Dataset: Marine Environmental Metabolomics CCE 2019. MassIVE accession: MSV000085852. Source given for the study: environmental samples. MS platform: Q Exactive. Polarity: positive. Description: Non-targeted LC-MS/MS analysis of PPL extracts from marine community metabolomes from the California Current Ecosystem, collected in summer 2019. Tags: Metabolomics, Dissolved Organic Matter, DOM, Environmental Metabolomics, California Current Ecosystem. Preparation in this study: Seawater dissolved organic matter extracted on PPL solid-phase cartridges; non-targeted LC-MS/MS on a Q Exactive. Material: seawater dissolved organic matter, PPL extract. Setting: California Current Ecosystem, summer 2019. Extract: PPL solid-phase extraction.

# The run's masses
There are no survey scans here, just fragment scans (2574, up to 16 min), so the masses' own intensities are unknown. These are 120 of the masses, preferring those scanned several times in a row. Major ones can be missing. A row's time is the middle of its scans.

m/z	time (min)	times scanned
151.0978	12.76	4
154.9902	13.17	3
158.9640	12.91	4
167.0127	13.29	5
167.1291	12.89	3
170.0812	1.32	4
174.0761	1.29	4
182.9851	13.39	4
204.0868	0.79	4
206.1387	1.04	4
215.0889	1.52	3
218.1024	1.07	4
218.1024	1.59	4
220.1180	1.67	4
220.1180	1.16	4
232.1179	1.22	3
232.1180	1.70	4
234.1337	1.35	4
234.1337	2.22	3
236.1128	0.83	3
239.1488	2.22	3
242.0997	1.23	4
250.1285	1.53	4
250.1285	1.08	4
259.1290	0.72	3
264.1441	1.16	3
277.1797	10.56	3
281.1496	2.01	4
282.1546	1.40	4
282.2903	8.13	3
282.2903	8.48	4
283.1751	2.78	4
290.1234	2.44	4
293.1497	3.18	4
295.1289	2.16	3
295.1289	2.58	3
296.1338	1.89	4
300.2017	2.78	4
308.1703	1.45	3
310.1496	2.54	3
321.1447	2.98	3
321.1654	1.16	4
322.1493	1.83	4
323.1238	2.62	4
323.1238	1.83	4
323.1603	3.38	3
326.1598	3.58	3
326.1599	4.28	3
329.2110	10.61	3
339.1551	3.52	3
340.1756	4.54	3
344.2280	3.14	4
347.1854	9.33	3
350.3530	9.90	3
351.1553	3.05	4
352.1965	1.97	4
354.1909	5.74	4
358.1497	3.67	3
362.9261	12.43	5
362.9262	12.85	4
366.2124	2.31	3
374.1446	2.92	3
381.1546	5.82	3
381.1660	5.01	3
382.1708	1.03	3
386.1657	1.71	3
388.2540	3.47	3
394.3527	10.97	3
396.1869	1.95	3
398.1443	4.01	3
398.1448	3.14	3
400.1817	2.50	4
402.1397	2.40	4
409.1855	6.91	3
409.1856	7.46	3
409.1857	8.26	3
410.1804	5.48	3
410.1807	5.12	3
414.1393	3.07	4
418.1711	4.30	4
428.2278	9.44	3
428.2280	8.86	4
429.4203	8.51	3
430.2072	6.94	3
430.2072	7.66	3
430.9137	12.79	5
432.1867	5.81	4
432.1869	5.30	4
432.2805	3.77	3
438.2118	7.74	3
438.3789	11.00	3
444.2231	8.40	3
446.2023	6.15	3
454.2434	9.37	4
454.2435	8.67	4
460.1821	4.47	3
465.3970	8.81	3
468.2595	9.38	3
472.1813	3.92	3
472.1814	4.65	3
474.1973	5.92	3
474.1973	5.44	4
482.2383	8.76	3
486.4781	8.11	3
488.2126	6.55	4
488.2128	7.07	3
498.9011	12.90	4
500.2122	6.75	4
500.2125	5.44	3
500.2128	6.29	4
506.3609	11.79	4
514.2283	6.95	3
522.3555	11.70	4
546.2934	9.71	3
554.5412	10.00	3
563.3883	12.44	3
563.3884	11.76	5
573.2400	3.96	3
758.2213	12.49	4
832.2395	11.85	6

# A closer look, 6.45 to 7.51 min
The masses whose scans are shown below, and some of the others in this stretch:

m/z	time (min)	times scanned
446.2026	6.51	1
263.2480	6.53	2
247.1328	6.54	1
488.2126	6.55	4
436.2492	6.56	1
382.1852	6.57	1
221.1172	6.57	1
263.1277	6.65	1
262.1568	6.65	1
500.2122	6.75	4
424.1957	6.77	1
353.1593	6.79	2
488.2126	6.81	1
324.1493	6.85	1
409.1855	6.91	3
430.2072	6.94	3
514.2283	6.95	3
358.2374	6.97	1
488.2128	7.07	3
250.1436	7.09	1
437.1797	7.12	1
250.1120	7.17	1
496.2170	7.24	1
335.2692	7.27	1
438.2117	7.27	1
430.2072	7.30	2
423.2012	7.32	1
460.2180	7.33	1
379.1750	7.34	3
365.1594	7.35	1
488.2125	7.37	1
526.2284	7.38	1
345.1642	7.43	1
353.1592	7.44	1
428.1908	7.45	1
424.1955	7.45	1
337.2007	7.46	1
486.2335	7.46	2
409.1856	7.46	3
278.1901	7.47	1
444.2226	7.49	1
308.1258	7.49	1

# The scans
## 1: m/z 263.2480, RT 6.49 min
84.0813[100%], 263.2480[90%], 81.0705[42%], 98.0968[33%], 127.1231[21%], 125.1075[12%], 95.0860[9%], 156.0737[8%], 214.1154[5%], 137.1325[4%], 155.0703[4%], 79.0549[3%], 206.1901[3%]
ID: Ion formula C17H31N2+; adduct and structure open. Estimated probability 0.99.
Peak formulas, by exact mass: 263.2480 = precursor; 137.1325 = C10H17+; 127.1231 = C7H15N2+; 125.1075 = C7H13N2+; 98.0968 = C6H12N+; 95.0860 = C7H11+; 84.0813 = C5H10N+; 81.0705 = C6H9+

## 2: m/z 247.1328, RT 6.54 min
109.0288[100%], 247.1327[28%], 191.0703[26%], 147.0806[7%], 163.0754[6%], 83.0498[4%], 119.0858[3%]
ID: Ion formula C15H19O3+; adduct and structure open. Estimated probability 1.00.
Peak formulas, by exact mass: 247.1327 = precursor; 191.0703 = C11H11O3+; 163.0754 = C10H11O2+; 147.0806 = C10H11O+; 109.0288 = C6H5O2+

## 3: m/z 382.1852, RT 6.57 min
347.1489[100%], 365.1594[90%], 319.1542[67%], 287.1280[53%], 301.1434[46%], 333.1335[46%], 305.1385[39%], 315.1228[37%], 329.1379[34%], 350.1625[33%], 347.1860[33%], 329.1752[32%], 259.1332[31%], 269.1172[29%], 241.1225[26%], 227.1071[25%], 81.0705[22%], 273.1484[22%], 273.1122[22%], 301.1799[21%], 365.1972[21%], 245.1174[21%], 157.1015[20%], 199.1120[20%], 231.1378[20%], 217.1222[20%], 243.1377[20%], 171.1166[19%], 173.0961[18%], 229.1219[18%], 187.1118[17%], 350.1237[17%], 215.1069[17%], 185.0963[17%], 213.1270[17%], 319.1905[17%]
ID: Likely formula C19H24O7 ([M+NH4]+, ion C19H28NO7+). Estimated probability 0.96.
Peak formulas, by exact mass: 365.1594 = C19H25O7+; 347.1489 = C19H23O6+; 333.1335 = C18H21O6+; 319.1542 = C18H23O5+; 315.1228 = C18H19O5+; 305.1385 = C17H21O5+; 301.1434 = C18H21O4+; 287.1280 = C17H19O4+; 273.1484 = C17H21O3+; 273.1122 = C16H17O4+; 269.1172 = C17H17O3+; 259.1332 = C16H19O3+; 245.1174 = C15H17O3+; 243.1377 = C16H19O2+; 241.1225 = C16H17O2+; 231.1378 = C15H19O2+; 217.1222 = C14H17O2+; 215.1069 = C14H15O2+; 199.1120 = C14H15O+; 187.1118 = C13H15O+; 185.0963 = C13H13O+; 173.0961 = C12H13O+; 171.1166 = C13H15+; 157.1015 = C12H13+; 81.0705 = C6H9+

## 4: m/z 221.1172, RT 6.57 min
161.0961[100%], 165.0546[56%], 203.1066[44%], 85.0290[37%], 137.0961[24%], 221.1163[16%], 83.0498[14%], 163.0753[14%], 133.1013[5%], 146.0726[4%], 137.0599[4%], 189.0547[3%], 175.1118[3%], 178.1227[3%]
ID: Ion formula C13H17O3+; adduct and structure open. Estimated probability 1.00.
Peak formulas, by exact mass: 221.1163 = precursor; 203.1066 = C13H15O2+; 165.0546 = C9H9O3+; 163.0753 = C10H11O2+; 161.0961 = C11H13O+; 137.0961 = C9H13O+; 133.1013 = C10H13+; 85.0290 = C4H5O2+; 83.0498 = C5H7O+

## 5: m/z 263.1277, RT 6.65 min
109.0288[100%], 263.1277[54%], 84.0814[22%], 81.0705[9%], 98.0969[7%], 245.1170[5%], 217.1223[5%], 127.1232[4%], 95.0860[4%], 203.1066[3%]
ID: Formula only (level 4): ion C15H19O4+; adduct uncertain.
Peak formulas, by exact mass: 263.1277 = precursor; 217.1223 = C14H17O2+; 109.0288 = C6H5O2+; 81.0705 = C6H9+

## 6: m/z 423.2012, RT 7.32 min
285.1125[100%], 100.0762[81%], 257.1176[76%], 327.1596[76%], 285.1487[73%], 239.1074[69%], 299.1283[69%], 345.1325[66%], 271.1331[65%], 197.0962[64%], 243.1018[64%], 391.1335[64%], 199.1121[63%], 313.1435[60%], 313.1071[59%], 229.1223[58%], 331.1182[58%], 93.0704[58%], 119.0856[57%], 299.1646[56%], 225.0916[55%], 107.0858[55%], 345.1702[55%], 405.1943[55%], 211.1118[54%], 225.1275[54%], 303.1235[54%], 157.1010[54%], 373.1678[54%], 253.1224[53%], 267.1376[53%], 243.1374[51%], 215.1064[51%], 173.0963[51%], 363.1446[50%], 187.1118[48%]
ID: Ion formula C22H31O8+; adduct and structure open. Estimated probability 0.96.
Peak formulas, by exact mass: 363.1446 = C19H23O7+; 345.1702 = C20H25O5+; 327.1596 = C20H23O4+; 313.1435 = C19H21O4+; 303.1235 = C17H19O5+; 299.1646 = C19H23O3+; 285.1487 = C18H21O3+; 271.1331 = C17H19O3+; 257.1176 = C16H17O3+; 243.1018 = C15H15O3+; 229.1223 = C15H17O2+; 225.1275 = C16H17O+; 225.0916 = C15H13O2+; 215.1064 = C14H15O2+; 211.1118 = C15H15O+; 199.1121 = C14H15O+; 197.0962 = C14H13O+; 187.1118 = C13H15O+; 173.0963 = C12H13O+; 157.1010 = C12H13+; 119.0856 = C9H11+; 107.0858 = C8H11+; 93.0704 = C7H9+

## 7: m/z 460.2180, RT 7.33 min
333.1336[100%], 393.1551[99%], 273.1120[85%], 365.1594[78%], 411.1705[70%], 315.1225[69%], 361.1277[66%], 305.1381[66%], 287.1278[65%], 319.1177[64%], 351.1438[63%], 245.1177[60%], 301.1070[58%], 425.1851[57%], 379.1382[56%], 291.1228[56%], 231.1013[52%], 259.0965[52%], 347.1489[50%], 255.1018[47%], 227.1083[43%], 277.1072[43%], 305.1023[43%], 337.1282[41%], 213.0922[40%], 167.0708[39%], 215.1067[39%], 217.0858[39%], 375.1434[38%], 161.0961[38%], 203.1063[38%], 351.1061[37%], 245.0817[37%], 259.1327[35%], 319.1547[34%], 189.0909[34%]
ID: Likely formula C21H30O10 ([M+NH4]+, ion C21H34NO10+).

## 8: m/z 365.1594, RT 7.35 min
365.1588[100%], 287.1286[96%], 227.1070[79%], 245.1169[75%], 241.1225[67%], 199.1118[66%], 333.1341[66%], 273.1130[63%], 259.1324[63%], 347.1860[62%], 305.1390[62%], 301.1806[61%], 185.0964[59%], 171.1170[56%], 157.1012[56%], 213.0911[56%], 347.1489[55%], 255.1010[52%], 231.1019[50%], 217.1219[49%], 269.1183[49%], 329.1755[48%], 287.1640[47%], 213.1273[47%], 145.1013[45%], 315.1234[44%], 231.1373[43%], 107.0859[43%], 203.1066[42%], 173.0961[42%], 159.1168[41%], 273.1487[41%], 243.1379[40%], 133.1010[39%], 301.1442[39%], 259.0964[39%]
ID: Likely formula C19H24O7 ([M+H]+, ion C19H25O7+). Estimated probability 0.88.
Peak formulas, by exact mass: 365.1588 = precursor; 347.1489 = C19H23O6+; 333.1341 = C18H21O6+; 315.1234 = C18H19O5+; 305.1390 = C17H21O5+; 301.1442 = C18H21O4+; 287.1640 = C18H23O3+; 287.1286 = C17H19O4+; 273.1487 = C17H21O3+; 273.1130 = C16H17O4+; 269.1183 = C17H17O3+; 259.0964 = C15H15O4+; 243.1379 = C16H19O2+; 241.1225 = C16H17O2+; 231.1019 = C14H15O3+; 227.1070 = C15H15O2+; 213.1273 = C15H17O+; 213.0911 = C14H13O2+; 203.1066 = C13H15O2+; 199.1118 = C14H15O+; 185.0964 = C13H13O+; 173.0961 = C12H13O+; 171.1170 = C13H15+; 159.1168 = C12H15+; 157.1012 = C12H13+; 145.1013 = C11H13+; 133.1010 = C10H13+; 107.0859 = C8H11+

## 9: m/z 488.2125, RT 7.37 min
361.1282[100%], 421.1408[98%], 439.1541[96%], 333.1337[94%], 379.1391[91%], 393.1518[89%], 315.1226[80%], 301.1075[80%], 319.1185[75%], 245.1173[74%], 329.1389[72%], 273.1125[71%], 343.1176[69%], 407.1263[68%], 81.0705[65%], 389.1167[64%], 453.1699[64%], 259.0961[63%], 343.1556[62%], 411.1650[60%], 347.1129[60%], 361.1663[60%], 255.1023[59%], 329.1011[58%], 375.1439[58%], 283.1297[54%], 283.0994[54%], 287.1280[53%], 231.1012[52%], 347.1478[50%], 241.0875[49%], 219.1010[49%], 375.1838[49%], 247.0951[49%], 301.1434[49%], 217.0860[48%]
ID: Likely formula C22H30O11 ([M+NH4]+, ion C22H34NO11+).

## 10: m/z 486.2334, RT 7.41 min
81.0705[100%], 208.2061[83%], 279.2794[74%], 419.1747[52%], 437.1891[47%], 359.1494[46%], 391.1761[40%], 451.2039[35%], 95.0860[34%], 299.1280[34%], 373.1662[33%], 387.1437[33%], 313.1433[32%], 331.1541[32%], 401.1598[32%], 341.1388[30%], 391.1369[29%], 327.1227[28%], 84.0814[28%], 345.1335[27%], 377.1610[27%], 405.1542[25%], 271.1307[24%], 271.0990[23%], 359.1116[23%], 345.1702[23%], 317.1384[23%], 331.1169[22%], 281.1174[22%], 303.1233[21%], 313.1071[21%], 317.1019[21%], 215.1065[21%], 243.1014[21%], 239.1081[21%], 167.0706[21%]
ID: Ion formula C23H36NO10+; adduct and structure open.

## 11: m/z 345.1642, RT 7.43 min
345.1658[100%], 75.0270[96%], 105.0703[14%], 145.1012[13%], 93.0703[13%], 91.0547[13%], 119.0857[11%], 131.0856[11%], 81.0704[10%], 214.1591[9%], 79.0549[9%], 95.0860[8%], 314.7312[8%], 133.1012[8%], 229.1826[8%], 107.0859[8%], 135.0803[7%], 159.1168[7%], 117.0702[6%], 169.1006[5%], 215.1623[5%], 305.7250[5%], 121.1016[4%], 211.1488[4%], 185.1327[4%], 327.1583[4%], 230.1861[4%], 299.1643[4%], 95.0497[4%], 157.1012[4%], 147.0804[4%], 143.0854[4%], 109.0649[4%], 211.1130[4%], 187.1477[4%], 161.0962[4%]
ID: Low-mass fragments fit 159.1168 C12H15+, 145.1012 C11H13+, 133.1012 C10H13+, 131.0856 C10H11+, 119.0857 C9H11+, 117.0702 C9H9+, 107.0859 C8H11+, 105.0703 C8H9+, 95.0860 C7H11+, 93.0703 C7H9+, 91.0547 C7H7+, 81.0704 C6H9+, 79.0549 C6H7+.

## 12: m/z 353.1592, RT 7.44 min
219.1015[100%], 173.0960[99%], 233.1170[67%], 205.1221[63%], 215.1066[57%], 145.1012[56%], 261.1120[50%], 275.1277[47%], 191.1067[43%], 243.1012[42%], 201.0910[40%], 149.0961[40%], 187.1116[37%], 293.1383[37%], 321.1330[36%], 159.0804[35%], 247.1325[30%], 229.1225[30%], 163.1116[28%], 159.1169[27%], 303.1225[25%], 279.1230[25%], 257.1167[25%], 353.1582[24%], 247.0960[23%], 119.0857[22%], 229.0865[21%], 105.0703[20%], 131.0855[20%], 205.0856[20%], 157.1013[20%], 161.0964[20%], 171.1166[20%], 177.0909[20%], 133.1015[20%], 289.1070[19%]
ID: Likely formula C18H24O7 ([M+H]+, ion C18H25O7+). Estimated probability 0.89.
Peak formulas, by exact mass: 353.1582 = precursor; 293.1383 = C16H21O5+; 289.1070 = C16H17O5+; 279.1230 = C15H19O5+; 275.1277 = C16H19O4+; 261.1120 = C15H17O4+; 233.1170 = C14H17O3+; 229.1225 = C15H17O2+; 219.1015 = C13H15O3+; 215.1066 = C14H15O2+; 205.1221 = C13H17O2+; 205.0856 = C12H13O3+; 201.0910 = C13H13O2+; 191.1067 = C12H15O2+; 187.1116 = C13H15O+; 177.0909 = C11H13O2+; 173.0960 = C12H13O+; 171.1166 = C13H15+; 163.1116 = C11H15O+; 161.0964 = C11H13O+; 159.1169 = C12H15+; 159.0804 = C11H11O+; 157.1013 = C12H13+; 149.0961 = C10H13O+; 145.1012 = C11H13+; 133.1015 = C10H13+; 131.0855 = C10H11+; 119.0857 = C9H11+; 105.0703 = C8H9+

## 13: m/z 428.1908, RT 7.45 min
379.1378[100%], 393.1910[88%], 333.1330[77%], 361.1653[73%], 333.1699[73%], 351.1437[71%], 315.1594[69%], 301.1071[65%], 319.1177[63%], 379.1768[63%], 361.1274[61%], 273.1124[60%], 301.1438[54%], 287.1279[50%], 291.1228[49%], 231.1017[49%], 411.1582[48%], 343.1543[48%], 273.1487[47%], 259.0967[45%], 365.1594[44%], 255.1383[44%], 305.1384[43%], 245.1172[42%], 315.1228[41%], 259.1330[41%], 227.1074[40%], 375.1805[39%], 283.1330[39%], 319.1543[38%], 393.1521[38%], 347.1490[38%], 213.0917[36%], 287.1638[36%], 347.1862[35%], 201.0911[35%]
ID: Likely formula C20H26O9 ([M+NH4]+, ion C20H30NO9+). Estimated probability 0.98.
Peak formulas, by exact mass: 365.1594 = C19H25O7+; 351.1437 = C18H23O7+; 347.1490 = C19H23O6+; 333.1699 = C19H25O5+; 319.1543 = C18H23O5+; 319.1177 = C17H19O6+; 315.1594 = C19H23O4+; 315.1228 = C18H19O5+; 305.1384 = C17H21O5+; 301.1438 = C18H21O4+; 301.1071 = C17H17O5+; 291.1228 = C16H19O5+; 287.1279 = C17H19O4+; 283.1330 = C18H19O3+; 273.1487 = C17H21O3+; 259.1330 = C16H19O3+; 255.1383 = C17H19O2+; 245.1172 = C15H17O3+; 231.1017 = C14H15O3+; 227.1074 = C15H15O2+; 213.0917 = C14H13O2+; 201.0911 = C13H13O2+

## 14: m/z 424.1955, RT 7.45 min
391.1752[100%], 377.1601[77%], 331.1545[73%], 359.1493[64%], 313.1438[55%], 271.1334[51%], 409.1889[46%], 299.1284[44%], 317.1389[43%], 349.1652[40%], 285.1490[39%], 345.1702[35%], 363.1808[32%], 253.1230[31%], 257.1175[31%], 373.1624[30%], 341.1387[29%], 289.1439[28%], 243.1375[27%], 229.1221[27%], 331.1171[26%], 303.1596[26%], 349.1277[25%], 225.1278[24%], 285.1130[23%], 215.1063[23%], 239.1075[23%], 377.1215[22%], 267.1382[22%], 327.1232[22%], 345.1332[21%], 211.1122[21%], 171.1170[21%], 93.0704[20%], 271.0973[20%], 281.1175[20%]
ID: Likely metal adduct ion. Estimated probability 0.71.

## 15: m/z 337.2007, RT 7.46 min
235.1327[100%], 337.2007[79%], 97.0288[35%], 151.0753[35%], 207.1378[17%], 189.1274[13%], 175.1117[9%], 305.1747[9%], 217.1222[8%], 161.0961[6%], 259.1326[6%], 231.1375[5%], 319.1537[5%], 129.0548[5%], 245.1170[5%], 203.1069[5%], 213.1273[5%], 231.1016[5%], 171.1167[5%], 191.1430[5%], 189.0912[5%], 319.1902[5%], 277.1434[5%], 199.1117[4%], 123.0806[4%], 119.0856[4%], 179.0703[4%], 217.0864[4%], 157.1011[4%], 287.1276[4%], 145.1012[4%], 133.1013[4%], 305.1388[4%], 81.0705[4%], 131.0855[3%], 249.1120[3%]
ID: Likely formula C19H28O5 ([M+H]+, ion C19H29O5+). Estimated probability 0.83.
Peak formulas, by exact mass: 337.2007 = precursor; 305.1747 = C18H25O4+; 277.1434 = C16H21O4+; 235.1327 = C14H19O3+; 217.1222 = C14H17O2+; 207.1378 = C13H19O2+; 203.1069 = C13H15O2+; 191.1430 = C13H19O+; 189.1274 = C13H17O+; 189.0912 = C12H13O2+; 179.0703 = C10H11O3+; 175.1117 = C12H15O+; 171.1167 = C13H15+; 161.0961 = C11H13O+; 151.0753 = C9H11O2+; 129.0548 = C6H9O3+; 123.0806 = C8H11O+; 119.0856 = C9H11+; 97.0288 = C5H5O2+

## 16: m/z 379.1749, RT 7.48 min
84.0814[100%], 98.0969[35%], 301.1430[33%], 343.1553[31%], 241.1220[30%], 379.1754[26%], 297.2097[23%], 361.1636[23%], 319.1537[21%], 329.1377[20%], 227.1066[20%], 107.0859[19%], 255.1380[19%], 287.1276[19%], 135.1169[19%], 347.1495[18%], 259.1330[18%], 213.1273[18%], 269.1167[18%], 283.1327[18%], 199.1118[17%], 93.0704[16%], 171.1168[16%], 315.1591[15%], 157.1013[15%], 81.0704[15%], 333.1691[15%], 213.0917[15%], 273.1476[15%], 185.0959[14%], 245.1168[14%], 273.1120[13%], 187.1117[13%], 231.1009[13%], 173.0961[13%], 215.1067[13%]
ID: Precursor loses CH4O to 347.1495, 2 H2O to 343.1553, C2H4O2 to 319.1537, C6H12O6 to 199.1118. Low-mass fragments fit 171.1168 C13H15+, 157.1013 C12H13+, 135.1169 C10H15+, 107.0859 C8H11+, 98.0969 C6H12N+, 93.0704 C7H9+, 84.0814 C5H10N+, 81.0704 C6H9+.

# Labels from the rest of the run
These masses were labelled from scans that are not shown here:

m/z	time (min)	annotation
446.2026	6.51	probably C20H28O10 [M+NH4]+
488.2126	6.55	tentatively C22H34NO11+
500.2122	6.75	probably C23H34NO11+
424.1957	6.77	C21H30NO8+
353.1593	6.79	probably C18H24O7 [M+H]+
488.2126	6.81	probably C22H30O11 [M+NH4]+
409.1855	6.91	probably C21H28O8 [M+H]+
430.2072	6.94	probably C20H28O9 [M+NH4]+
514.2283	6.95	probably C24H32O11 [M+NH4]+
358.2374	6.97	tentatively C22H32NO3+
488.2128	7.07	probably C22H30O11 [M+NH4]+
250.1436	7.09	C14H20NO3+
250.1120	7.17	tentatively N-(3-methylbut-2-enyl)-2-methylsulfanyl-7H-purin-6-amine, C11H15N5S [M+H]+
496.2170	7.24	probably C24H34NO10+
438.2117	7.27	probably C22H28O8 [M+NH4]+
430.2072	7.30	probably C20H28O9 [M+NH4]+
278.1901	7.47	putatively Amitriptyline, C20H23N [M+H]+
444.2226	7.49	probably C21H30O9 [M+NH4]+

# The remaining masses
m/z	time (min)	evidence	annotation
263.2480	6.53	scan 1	C17H31N2+
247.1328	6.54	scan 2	C15H19O3+
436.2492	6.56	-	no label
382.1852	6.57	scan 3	probably C19H24O7 [M+NH4]+
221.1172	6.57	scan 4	C13H17O3+
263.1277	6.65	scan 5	C15H19O4+
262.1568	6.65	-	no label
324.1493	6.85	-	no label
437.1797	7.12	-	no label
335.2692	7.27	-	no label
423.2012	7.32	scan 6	C22H31O8+
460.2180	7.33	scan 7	probably C21H30O10 [M+NH4]+
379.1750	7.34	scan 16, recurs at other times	no label (perhaps background, or a peak's tail)
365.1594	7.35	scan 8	probably C19H24O7 [M+H]+
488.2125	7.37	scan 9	probably C22H30O11 [M+NH4]+
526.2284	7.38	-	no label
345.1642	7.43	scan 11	no label
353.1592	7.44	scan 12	probably C18H24O7 [M+H]+
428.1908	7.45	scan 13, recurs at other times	probably C20H26O9 [M+NH4]+ (perhaps background, or a peak's tail)
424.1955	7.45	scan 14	probably a metal adduct ion
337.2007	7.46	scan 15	probably C19H28O5 [M+H]+
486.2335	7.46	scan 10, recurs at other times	probably C23H36NO10+ (perhaps background, or a peak's tail)
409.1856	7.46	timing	probably [M+H-H2O]+ of the molecule that gives 444.2226 (C21H30O9)
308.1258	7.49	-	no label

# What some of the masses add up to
- At 7.49 min, 2 masses probably come from one molecule, C21H30O9: 444.2226 [M+NH4]+ and 409.1856 [M+H-H2O]+.